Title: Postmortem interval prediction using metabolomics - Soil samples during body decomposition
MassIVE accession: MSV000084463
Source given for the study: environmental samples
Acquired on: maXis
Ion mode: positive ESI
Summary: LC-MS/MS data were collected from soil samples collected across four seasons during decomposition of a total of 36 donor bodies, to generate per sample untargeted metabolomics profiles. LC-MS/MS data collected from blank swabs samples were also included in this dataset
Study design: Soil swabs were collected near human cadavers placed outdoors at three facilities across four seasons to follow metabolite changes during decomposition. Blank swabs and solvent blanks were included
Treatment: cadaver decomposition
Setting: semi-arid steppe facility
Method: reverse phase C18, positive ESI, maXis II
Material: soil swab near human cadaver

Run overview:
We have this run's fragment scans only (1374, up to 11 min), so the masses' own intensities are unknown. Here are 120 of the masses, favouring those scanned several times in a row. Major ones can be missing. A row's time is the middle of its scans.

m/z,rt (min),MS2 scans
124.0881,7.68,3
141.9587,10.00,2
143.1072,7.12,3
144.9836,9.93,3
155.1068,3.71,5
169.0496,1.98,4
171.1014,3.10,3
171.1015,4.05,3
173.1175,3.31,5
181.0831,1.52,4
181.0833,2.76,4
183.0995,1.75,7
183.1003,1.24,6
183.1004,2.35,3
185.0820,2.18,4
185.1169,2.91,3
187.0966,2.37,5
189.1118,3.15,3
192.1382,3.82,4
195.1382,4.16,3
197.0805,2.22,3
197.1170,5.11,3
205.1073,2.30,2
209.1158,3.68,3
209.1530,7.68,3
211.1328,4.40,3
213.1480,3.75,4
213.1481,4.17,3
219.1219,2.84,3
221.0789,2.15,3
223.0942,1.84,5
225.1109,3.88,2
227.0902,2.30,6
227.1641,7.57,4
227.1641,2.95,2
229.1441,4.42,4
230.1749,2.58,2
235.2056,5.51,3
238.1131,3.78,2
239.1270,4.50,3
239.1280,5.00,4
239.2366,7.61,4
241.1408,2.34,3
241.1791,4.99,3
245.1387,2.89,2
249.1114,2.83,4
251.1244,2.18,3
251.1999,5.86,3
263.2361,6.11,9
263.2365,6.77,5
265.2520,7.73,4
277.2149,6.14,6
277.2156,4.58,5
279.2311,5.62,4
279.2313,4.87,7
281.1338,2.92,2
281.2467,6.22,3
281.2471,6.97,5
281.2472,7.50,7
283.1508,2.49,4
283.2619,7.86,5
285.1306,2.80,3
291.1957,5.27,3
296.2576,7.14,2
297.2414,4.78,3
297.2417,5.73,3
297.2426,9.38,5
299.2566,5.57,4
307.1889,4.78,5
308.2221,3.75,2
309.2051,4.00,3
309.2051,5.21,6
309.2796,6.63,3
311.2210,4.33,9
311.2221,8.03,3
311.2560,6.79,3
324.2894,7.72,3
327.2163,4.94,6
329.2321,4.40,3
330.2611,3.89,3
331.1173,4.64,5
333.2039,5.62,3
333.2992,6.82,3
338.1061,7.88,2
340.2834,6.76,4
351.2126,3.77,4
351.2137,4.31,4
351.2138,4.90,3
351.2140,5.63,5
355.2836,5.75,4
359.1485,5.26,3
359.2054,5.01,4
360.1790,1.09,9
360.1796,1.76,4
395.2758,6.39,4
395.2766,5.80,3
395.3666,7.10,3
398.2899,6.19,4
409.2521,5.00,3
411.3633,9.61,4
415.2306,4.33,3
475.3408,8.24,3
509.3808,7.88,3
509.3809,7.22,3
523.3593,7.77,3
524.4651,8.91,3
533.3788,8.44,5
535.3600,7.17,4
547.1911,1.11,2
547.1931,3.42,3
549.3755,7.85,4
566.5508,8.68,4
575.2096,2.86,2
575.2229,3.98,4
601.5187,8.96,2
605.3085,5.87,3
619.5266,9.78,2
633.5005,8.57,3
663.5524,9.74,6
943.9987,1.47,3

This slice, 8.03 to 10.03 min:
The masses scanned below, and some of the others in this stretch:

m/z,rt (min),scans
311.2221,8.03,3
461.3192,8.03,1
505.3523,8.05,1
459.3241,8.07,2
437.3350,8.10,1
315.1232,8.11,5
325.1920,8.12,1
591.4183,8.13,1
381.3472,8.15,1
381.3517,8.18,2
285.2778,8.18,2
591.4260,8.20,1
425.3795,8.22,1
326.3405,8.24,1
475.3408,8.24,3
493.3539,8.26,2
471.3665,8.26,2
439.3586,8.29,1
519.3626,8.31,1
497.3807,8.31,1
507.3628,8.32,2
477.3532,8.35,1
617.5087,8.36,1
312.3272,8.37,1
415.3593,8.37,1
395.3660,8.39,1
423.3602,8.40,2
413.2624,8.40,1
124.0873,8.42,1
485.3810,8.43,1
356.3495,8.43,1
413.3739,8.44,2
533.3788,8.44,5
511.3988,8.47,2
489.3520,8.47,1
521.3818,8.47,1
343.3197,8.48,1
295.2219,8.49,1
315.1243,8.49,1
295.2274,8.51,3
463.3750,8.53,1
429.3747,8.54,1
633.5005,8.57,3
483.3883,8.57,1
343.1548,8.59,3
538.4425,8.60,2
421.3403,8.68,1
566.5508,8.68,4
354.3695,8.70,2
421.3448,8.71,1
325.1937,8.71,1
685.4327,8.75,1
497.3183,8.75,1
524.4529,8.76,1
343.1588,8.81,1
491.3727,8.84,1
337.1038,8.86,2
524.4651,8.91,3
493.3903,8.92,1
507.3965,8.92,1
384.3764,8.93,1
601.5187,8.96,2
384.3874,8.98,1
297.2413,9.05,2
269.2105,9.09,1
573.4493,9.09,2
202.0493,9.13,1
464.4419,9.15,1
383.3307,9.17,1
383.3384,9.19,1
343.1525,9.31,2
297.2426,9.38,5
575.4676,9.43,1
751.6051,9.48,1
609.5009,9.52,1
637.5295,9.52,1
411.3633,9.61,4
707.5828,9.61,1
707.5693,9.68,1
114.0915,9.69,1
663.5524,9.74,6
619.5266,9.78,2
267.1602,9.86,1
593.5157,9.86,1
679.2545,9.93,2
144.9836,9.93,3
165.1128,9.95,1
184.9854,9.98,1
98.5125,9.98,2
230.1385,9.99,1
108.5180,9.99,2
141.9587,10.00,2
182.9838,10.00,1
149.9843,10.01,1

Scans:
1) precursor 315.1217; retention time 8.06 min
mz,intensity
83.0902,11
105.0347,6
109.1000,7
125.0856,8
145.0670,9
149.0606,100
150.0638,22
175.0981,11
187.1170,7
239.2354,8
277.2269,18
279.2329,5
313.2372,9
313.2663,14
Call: [M+H]+ of C18H18O5, probably Diethylene glycol dibenzoate, O=C(OCCOCCOC(=O)c1ccccc1)c1ccccc1. This scan alone may not settle the call.
Peaks: 105.0347 C7H5O+ benzoyl | 109.1000 C8H13+ | 149.0606 C9H9O2+ loss of C9H10O3
Candidates for C18H18O5 [M+H]+, with the chance of each: Diethylene glycol dibenzoate, O=C(OCCOCCOC(=O)c1ccccc1)c1ccccc1, p=0.87 | not listed, p=0.13

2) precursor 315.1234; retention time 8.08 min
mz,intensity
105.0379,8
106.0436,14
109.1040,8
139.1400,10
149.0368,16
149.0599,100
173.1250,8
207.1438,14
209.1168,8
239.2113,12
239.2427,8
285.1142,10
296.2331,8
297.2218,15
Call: [M+H]+ of C18H18O5, probably Diethylene glycol dibenzoate, O=C(OCCOCCOC(=O)c1ccccc1)c1ccccc1. This scan alone may not settle the call.
Peaks: 149.0599 C9H9O2+ loss of C9H10O3 | 285.1142 C17H17O4+ loss of CH2O
Candidates for C18H18O5 [M+H]+, with the chance of each: Diethylene glycol dibenzoate, O=C(OCCOCCOC(=O)c1ccccc1)c1ccccc1, p=0.87 | not listed, p=0.13

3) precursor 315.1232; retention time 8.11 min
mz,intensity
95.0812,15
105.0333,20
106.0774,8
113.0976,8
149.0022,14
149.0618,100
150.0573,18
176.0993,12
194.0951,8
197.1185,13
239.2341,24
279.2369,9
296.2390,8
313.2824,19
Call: Ion formula C18H19O5+; adduct and structure open. This scan alone may not settle the call. Much of the strong signal is not assigned to this ion.

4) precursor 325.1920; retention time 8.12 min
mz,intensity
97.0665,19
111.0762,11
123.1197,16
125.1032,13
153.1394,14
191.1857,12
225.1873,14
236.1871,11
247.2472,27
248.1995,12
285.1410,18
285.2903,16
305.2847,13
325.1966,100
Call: Fragments with one fitting formula: 153.1394 C9H17N2+, 97.0665 C6H9O+.

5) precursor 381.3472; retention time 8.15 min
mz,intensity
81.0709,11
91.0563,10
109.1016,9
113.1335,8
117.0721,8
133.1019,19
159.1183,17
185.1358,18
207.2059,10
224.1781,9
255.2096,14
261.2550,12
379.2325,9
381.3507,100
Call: Ion formula probably C28H45+. This scan alone may not settle the call.

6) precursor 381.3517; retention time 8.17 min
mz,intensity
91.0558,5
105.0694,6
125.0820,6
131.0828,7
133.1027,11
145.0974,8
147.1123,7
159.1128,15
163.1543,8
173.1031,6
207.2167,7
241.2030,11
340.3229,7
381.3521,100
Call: Ion formula probably C28H45+. This scan alone may not settle the call.

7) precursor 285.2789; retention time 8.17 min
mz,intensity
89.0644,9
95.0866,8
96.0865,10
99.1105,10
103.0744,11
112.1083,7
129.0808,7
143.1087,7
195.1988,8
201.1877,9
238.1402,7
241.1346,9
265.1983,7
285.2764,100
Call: Ion formula probably C18H37O2+. This scan alone may not settle the call.

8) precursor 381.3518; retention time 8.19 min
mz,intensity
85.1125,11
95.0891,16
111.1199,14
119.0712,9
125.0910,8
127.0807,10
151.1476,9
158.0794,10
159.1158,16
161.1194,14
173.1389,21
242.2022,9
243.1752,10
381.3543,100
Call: Ion formula probably C28H45+. This scan alone may not settle the call.

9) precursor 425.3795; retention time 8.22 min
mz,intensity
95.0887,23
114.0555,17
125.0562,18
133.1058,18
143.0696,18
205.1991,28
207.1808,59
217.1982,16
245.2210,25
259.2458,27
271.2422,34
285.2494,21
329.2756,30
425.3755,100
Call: Ion formula probably C30H49O+. This scan alone may not settle the call. Much of the strong signal is not assigned to this ion.

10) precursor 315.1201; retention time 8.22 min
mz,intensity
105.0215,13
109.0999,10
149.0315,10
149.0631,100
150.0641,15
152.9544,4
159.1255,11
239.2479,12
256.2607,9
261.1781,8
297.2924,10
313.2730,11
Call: Ion formula probably C16H20NaO5+. This scan alone may not settle the call. Much of the strong signal is not assigned to this ion.

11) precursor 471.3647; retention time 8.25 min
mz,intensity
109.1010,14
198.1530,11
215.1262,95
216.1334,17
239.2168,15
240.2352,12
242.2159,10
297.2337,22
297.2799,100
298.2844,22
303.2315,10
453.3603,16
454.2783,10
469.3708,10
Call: No confident match or formula.

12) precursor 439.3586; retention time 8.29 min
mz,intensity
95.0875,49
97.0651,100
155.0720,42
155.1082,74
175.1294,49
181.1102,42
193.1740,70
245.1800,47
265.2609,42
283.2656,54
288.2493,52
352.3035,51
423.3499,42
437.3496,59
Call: Ion formula probably C30H47O2+. This scan alone may not settle the call.

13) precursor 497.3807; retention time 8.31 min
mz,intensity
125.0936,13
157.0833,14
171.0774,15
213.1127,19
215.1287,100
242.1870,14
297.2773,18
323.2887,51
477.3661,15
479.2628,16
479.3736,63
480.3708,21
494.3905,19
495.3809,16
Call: Losses from the precursor: H2O to 479.3736.

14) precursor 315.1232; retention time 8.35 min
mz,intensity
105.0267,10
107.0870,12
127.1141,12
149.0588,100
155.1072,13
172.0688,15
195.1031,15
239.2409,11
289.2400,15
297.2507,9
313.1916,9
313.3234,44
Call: Ion formula probably C16H20NaO5+. This scan alone may not settle the call.
Peaks: 107.0870 C8H11+ | 155.1072 C9H15O2+ loss of C7H5NaO3 | 195.1031 C11H15O3+ loss of C5H5NaO2
Candidates for C16H20O5 [M+Na]+, with the chance of each: 2-[2-(2-prop-2-ynoxyethoxy)ethoxy]ethyl benzoate, C#CCOCCOCCOCCOC(=O)c1ccccc1, p=0.33 | not listed, p=0.67

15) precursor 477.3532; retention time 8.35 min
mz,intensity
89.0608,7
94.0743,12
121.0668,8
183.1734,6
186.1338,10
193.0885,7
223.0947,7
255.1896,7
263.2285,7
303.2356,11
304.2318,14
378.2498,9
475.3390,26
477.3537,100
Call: Fragments with one fitting formula: 89.0608 C4H9O2+.

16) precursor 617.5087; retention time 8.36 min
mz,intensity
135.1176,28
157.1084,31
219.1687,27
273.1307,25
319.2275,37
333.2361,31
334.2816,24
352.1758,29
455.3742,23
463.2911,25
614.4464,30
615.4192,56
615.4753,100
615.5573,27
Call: Fragments with one fitting formula: 135.1176 C10H15+.

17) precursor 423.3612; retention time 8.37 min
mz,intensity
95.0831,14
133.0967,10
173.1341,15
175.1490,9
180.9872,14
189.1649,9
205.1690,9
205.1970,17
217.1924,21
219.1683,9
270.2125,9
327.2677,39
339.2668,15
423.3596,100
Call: Ion formula probably C30H47O+. This scan alone may not settle the call.

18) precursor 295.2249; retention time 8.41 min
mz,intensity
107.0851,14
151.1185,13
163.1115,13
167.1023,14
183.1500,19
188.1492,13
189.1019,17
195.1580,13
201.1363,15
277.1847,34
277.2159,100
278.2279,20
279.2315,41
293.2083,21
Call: Ion formula probably C18H31O3+.

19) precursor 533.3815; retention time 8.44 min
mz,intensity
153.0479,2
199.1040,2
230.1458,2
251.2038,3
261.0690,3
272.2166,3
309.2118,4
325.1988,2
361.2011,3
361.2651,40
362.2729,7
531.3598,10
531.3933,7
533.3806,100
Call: Ion formula C30H54NaO6+; adduct and structure open. Another ion of the same compound would help confirm this.

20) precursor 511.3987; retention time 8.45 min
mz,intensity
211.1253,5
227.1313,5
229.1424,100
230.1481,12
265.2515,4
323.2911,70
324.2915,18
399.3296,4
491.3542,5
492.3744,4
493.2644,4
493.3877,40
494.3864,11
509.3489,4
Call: C30H55O6+; most likely C30H54O6 as [M+H]+. No structure assigned. Class: Fatty Acyls.
Peaks: 229.1424 C12H21O4+ | 265.2515 C18H33O+ | 323.2911 C21H39O2+ loss of C9H16O4 | 399.3296 C27H43O2+ | 493.3877 C30H53O5+ loss of H2O
Candidates for C30H54O6 [M+H]+, with the chance of each: CCCCCCCCC=CCCCCCCCC(=O)OCC(C)OC(=O)CCCCCCCC(=O)O (in silico), p=0.05 | CCCCCCCCC=CCCCCCCCC(=O)OCCCOC(=O)CCCCCCCC(=O)O (in silico), p=0.05 | CCCCCCCCC=CCCCCCCCC(=O)OC(C)COC(=O)CCCCCCCC(=O)O (in silico), p=0.04 | not listed, p=0.86

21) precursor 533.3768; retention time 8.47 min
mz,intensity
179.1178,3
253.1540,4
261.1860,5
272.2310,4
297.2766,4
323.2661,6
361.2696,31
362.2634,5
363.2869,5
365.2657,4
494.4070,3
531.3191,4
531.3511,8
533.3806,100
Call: Comes out with scan 20, and together they fit one molecule, C30H54O6, as [M+H]+ there and [M+Na]+ here. That would make the ion C30H54NaO6+.
Peaks: 261.1860 C17H25O2+ | 297.2766 C19H37O2+ | 533.3806 precursor

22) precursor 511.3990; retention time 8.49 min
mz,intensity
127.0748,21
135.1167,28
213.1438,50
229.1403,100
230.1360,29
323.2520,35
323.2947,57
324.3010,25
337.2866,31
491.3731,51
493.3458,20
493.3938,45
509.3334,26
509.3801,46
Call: Ion formula C30H55O6+; adduct and structure open. This scan alone may not settle the call. Much of the strong signal is not assigned to this ion.

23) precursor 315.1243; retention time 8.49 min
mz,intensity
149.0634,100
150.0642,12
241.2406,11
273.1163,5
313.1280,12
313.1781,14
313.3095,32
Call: Ion formula C18H19O5+; adduct and structure open. This scan alone may not settle the call. Much of the strong signal is not assigned to this ion.

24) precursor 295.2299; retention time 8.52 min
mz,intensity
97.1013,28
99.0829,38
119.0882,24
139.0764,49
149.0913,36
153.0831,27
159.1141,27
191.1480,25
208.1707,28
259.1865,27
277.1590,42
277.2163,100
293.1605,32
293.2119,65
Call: Fragments with one fitting formula: 97.1013 C7H13+.

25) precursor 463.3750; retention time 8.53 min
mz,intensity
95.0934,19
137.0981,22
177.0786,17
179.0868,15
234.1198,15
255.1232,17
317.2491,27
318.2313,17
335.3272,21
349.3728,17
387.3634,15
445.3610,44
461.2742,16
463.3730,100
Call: No annotation.

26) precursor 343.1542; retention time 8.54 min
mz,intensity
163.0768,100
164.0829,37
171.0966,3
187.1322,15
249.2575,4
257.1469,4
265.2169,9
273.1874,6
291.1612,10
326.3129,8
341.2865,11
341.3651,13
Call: [M+H]+ of C20H22O5; best candidate, uncertain: Di(propylene glycol) dibenzoate, CC(COCC(C)OC(=O)c1ccccc1)OC(=O)c1ccccc1.
Peaks: 163.0768 C10H11O2+ loss of C10H12O3
Candidates for C20H22O5 [M+H]+, with the chance of each: Di(propylene glycol) dibenzoate, CC(COCC(C)OC(=O)c1ccccc1)OC(=O)c1ccccc1, p=0.57 | not listed, p=0.43

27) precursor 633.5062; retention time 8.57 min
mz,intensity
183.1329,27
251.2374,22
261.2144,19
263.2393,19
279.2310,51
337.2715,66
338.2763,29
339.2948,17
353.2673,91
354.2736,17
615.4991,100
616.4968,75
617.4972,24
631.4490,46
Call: Ion formula probably C39H69O6+.
Peaks: 251.2374 C17H31O+ | 263.2393 C18H31O+ | 279.2310 C18H31O2+ | 337.2715 C21H37O3+ | 353.2673 C21H37O4+ | 615.4991 C39H67O5+ loss of H2O

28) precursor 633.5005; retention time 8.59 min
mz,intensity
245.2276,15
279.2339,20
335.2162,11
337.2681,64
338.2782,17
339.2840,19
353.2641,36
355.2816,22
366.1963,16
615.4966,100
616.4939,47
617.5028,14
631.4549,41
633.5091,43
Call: Ion formula probably C39H69O6+. This scan alone may not settle the call.

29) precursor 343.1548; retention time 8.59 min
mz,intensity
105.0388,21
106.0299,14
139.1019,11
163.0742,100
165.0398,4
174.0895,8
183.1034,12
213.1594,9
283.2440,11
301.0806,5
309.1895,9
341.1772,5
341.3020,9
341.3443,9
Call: [M+H]+ of C20H22O5; best candidate, uncertain: Di(propylene glycol) dibenzoate, CC(COCC(C)OC(=O)c1ccccc1)OC(=O)c1ccccc1. Class: Benzene and substituted derivatives. This scan alone may not settle the call.
Peaks: 163.0742 C10H11O2+ loss of C10H12O3 | 183.1034 C10H15O3+ loss of C10H8O2
Candidates for C20H22O5 [M+H]+, with the chance of each: Di(propylene glycol) dibenzoate, CC(COCC(C)OC(=O)c1ccccc1)OC(=O)c1ccccc1, p=0.57 | 2-(2-benzoyloxypropoxy)propyl benzoate, CC(COC(=O)c1ccccc1)OCC(C)OC(=O)c1ccccc1, p=0.10 | 3-(3-benzoyloxypropoxy)propyl benzoate, O=C(OCCCOCCCOC(=O)c1ccccc1)c1ccccc1, p=0.09 | 2-(1-benzoyloxypropan-2-yloxy)propyl benzoate, CC(COC(=O)c1ccccc1)OC(C)COC(=O)c1ccccc1, p=0.08 | not listed, p=0.16

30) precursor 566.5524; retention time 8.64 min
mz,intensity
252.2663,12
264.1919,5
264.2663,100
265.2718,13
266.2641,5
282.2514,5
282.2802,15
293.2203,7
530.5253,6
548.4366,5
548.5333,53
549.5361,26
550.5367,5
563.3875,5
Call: Tentative: Cer 18:1;O2/18:0 (C36H71NO3, [M+H]+). Compound class: ceramide.
Peaks: 252.2663 C17H34N+ | 264.2663 C18H34N+ | 282.2802 C18H36NO+ | 530.5253 C36H68NO+ loss of 2 H2O

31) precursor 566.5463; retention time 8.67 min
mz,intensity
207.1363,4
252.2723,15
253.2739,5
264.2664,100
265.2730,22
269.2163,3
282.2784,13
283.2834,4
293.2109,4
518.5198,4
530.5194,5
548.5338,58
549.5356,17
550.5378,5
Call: [M+H]+ of Cer 18:1;O2/18:0, C36H71NO3 (rule-based lipid annotation).
Peaks: 207.1363 C13H19O2+ | 264.2664 C18H34N+ | 282.2784 C18H36NO+ | 548.5338 C36H70NO2+ loss of H2O

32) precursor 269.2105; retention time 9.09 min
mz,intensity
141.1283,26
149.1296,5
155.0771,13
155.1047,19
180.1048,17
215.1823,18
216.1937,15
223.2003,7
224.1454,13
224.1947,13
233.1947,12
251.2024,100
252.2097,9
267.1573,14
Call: Losses from the precursor: H2O to 251.2024. Candidate ion formulas, none certain: C16H29O3+ 0.89. The first would be C16H28O3 as [M+H]+. If C16H29O3+: assigned product ions: 251.2024 C16H27O2+, 155.1047 C9H15O2+, 141.1283 C9H17O+.

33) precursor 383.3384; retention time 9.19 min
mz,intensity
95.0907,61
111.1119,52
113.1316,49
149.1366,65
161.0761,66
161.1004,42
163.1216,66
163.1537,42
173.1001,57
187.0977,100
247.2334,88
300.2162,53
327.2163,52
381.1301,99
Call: Fragments with one fitting formula: 163.1537 C6H19N4O+, 113.1316 C8H17+.

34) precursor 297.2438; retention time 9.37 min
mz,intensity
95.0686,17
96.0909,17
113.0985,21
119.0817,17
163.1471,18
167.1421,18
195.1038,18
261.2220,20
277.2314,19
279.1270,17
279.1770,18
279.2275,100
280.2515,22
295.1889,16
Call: Ion formula probably C18H33O3+. This scan alone may not settle the call. Much of the strong signal is not assigned to this ion.

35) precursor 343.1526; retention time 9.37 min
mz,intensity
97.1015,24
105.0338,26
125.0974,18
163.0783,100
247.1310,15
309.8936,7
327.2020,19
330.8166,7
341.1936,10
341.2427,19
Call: Ion formula C20H23O5+; adduct and structure open. This scan alone may not settle the call. Much of the strong signal is not assigned to this ion.

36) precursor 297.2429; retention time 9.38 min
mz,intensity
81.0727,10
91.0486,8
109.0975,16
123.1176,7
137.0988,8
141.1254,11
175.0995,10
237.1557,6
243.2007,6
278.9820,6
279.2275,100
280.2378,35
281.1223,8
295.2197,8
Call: Ion formula C18H33O3+; adduct and structure open. This scan alone may not settle the call. Much of the strong signal is not assigned to this ion.

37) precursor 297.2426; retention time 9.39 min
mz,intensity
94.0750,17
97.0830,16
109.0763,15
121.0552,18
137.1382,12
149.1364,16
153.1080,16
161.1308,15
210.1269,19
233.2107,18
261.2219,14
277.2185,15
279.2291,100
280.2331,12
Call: C18H33O3+; most likely C18H32O3 as [M+H]+. No structure assigned.

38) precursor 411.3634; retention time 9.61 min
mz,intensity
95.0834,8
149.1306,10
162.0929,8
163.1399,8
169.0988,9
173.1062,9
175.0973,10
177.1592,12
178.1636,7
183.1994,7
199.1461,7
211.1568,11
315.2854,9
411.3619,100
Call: Ion formula probably C29H47O+. This scan alone may not settle the call.

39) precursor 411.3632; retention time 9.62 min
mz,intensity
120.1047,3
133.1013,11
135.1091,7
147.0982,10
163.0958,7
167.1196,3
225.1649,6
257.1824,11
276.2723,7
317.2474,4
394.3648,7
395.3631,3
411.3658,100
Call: Ion formula probably C29H47O+. This scan alone may not settle the call.

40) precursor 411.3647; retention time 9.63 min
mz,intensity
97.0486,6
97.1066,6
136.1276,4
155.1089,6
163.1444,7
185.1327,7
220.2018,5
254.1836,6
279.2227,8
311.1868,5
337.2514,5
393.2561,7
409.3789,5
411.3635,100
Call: Ion formula probably C29H47O+. This scan alone may not settle the call.

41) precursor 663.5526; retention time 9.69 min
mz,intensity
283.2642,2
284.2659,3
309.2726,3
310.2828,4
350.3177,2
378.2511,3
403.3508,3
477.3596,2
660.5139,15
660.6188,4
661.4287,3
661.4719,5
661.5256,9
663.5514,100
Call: No confident match or formula.

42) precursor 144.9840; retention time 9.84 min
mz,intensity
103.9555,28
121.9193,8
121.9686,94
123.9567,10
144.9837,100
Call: Ion formula C5H2N2NaS+; adduct and structure open. This scan alone may not settle the call.

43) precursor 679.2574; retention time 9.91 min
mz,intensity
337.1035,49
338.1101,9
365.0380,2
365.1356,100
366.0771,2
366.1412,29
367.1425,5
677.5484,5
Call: Unknown.

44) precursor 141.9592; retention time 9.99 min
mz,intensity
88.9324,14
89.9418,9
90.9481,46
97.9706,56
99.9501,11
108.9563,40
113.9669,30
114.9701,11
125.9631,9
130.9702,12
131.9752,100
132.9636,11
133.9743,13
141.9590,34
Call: Reads as inorganic or metal-containing ion.

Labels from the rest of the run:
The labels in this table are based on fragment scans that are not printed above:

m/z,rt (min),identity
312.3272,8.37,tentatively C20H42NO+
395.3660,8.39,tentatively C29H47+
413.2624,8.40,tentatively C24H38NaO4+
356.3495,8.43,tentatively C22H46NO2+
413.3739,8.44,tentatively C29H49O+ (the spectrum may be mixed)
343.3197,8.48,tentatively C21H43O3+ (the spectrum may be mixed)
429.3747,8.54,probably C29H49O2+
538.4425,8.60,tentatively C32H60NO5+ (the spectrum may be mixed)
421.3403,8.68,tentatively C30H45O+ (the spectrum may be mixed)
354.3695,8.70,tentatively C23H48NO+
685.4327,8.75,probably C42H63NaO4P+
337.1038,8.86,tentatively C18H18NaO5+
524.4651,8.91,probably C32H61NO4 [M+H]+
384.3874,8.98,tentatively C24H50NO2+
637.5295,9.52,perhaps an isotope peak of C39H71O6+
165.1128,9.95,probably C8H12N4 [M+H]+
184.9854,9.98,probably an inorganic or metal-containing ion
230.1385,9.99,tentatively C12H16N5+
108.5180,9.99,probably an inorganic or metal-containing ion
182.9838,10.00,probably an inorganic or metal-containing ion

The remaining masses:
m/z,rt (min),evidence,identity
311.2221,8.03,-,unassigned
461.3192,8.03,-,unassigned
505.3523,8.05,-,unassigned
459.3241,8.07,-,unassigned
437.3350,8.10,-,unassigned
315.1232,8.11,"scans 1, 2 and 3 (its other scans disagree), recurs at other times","likely Diethylene glycol dibenzoate, C18H18O5 [M+H]+, usually a lab contaminant (perhaps background, or a peak's tail)"
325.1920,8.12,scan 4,unassigned
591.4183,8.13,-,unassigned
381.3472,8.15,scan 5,tentatively C28H45+
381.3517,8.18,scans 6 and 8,tentatively C28H45+
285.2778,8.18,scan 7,tentatively C18H37O2+
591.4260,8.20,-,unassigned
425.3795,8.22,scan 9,tentatively C30H49O+ (the spectrum may be mixed)
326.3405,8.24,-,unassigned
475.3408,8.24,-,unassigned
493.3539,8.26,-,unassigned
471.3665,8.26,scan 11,unassigned
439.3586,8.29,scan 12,tentatively C30H47O2+
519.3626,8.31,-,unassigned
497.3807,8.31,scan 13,unassigned
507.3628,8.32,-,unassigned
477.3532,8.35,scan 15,unassigned
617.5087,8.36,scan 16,unassigned
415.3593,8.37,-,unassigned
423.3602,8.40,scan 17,tentatively C30H47O+
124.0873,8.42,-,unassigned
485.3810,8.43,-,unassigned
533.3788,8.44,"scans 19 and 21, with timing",probably [M+Na]+ of the molecule that gives 511.3988 (C30H54O6)
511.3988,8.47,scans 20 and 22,probably C30H54O6 [M+H]+
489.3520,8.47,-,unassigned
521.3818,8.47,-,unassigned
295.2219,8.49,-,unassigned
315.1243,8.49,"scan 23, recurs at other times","probably C18H19O5+ (the spectrum may be mixed) (perhaps background, or a peak's tail)"
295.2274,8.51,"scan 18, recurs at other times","tentatively C18H31O3+ (perhaps background, or a peak's tail)"
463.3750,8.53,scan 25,unassigned
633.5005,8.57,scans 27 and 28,tentatively C39H69O6+
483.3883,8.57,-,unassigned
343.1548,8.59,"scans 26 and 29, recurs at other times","tentatively Di(propylene glycol) dibenzoate, C20H22O5 [M+H]+, usually a lab contaminant (perhaps background, or a peak's tail)"
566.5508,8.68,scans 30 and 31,"Cer 18:1;O2/18:0, C36H71NO3 [M+H]+"
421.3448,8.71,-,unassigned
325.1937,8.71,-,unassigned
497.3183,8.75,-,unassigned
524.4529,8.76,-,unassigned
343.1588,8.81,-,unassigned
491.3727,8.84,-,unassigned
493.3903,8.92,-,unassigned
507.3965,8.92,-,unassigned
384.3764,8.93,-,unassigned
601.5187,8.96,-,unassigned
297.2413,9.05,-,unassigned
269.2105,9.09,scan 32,unassigned
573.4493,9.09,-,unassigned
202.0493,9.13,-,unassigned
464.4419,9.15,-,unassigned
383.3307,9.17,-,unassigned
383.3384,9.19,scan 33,unassigned
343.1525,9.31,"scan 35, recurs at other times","probably C20H23O5+ (the spectrum may be mixed) (perhaps background, or a peak's tail)"
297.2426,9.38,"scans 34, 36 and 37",probably C18H32O3 [M+H]+
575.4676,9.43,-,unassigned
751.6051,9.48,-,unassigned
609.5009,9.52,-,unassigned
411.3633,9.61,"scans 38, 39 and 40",tentatively C29H47O+
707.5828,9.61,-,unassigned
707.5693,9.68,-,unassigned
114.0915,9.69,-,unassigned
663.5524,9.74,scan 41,unassigned
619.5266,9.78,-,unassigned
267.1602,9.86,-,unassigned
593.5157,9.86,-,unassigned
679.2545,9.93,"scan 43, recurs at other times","unassigned (perhaps background, or a peak's tail)"
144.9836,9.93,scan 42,probably C5H2N2NaS+
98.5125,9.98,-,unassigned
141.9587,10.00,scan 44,probably an inorganic or metal-containing ion
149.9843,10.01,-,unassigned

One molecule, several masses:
- At 8.47 min, 2 masses probably come from one molecule, C30H54O6: 511.3988 [M+H]+ and 533.3788 [M+Na]+.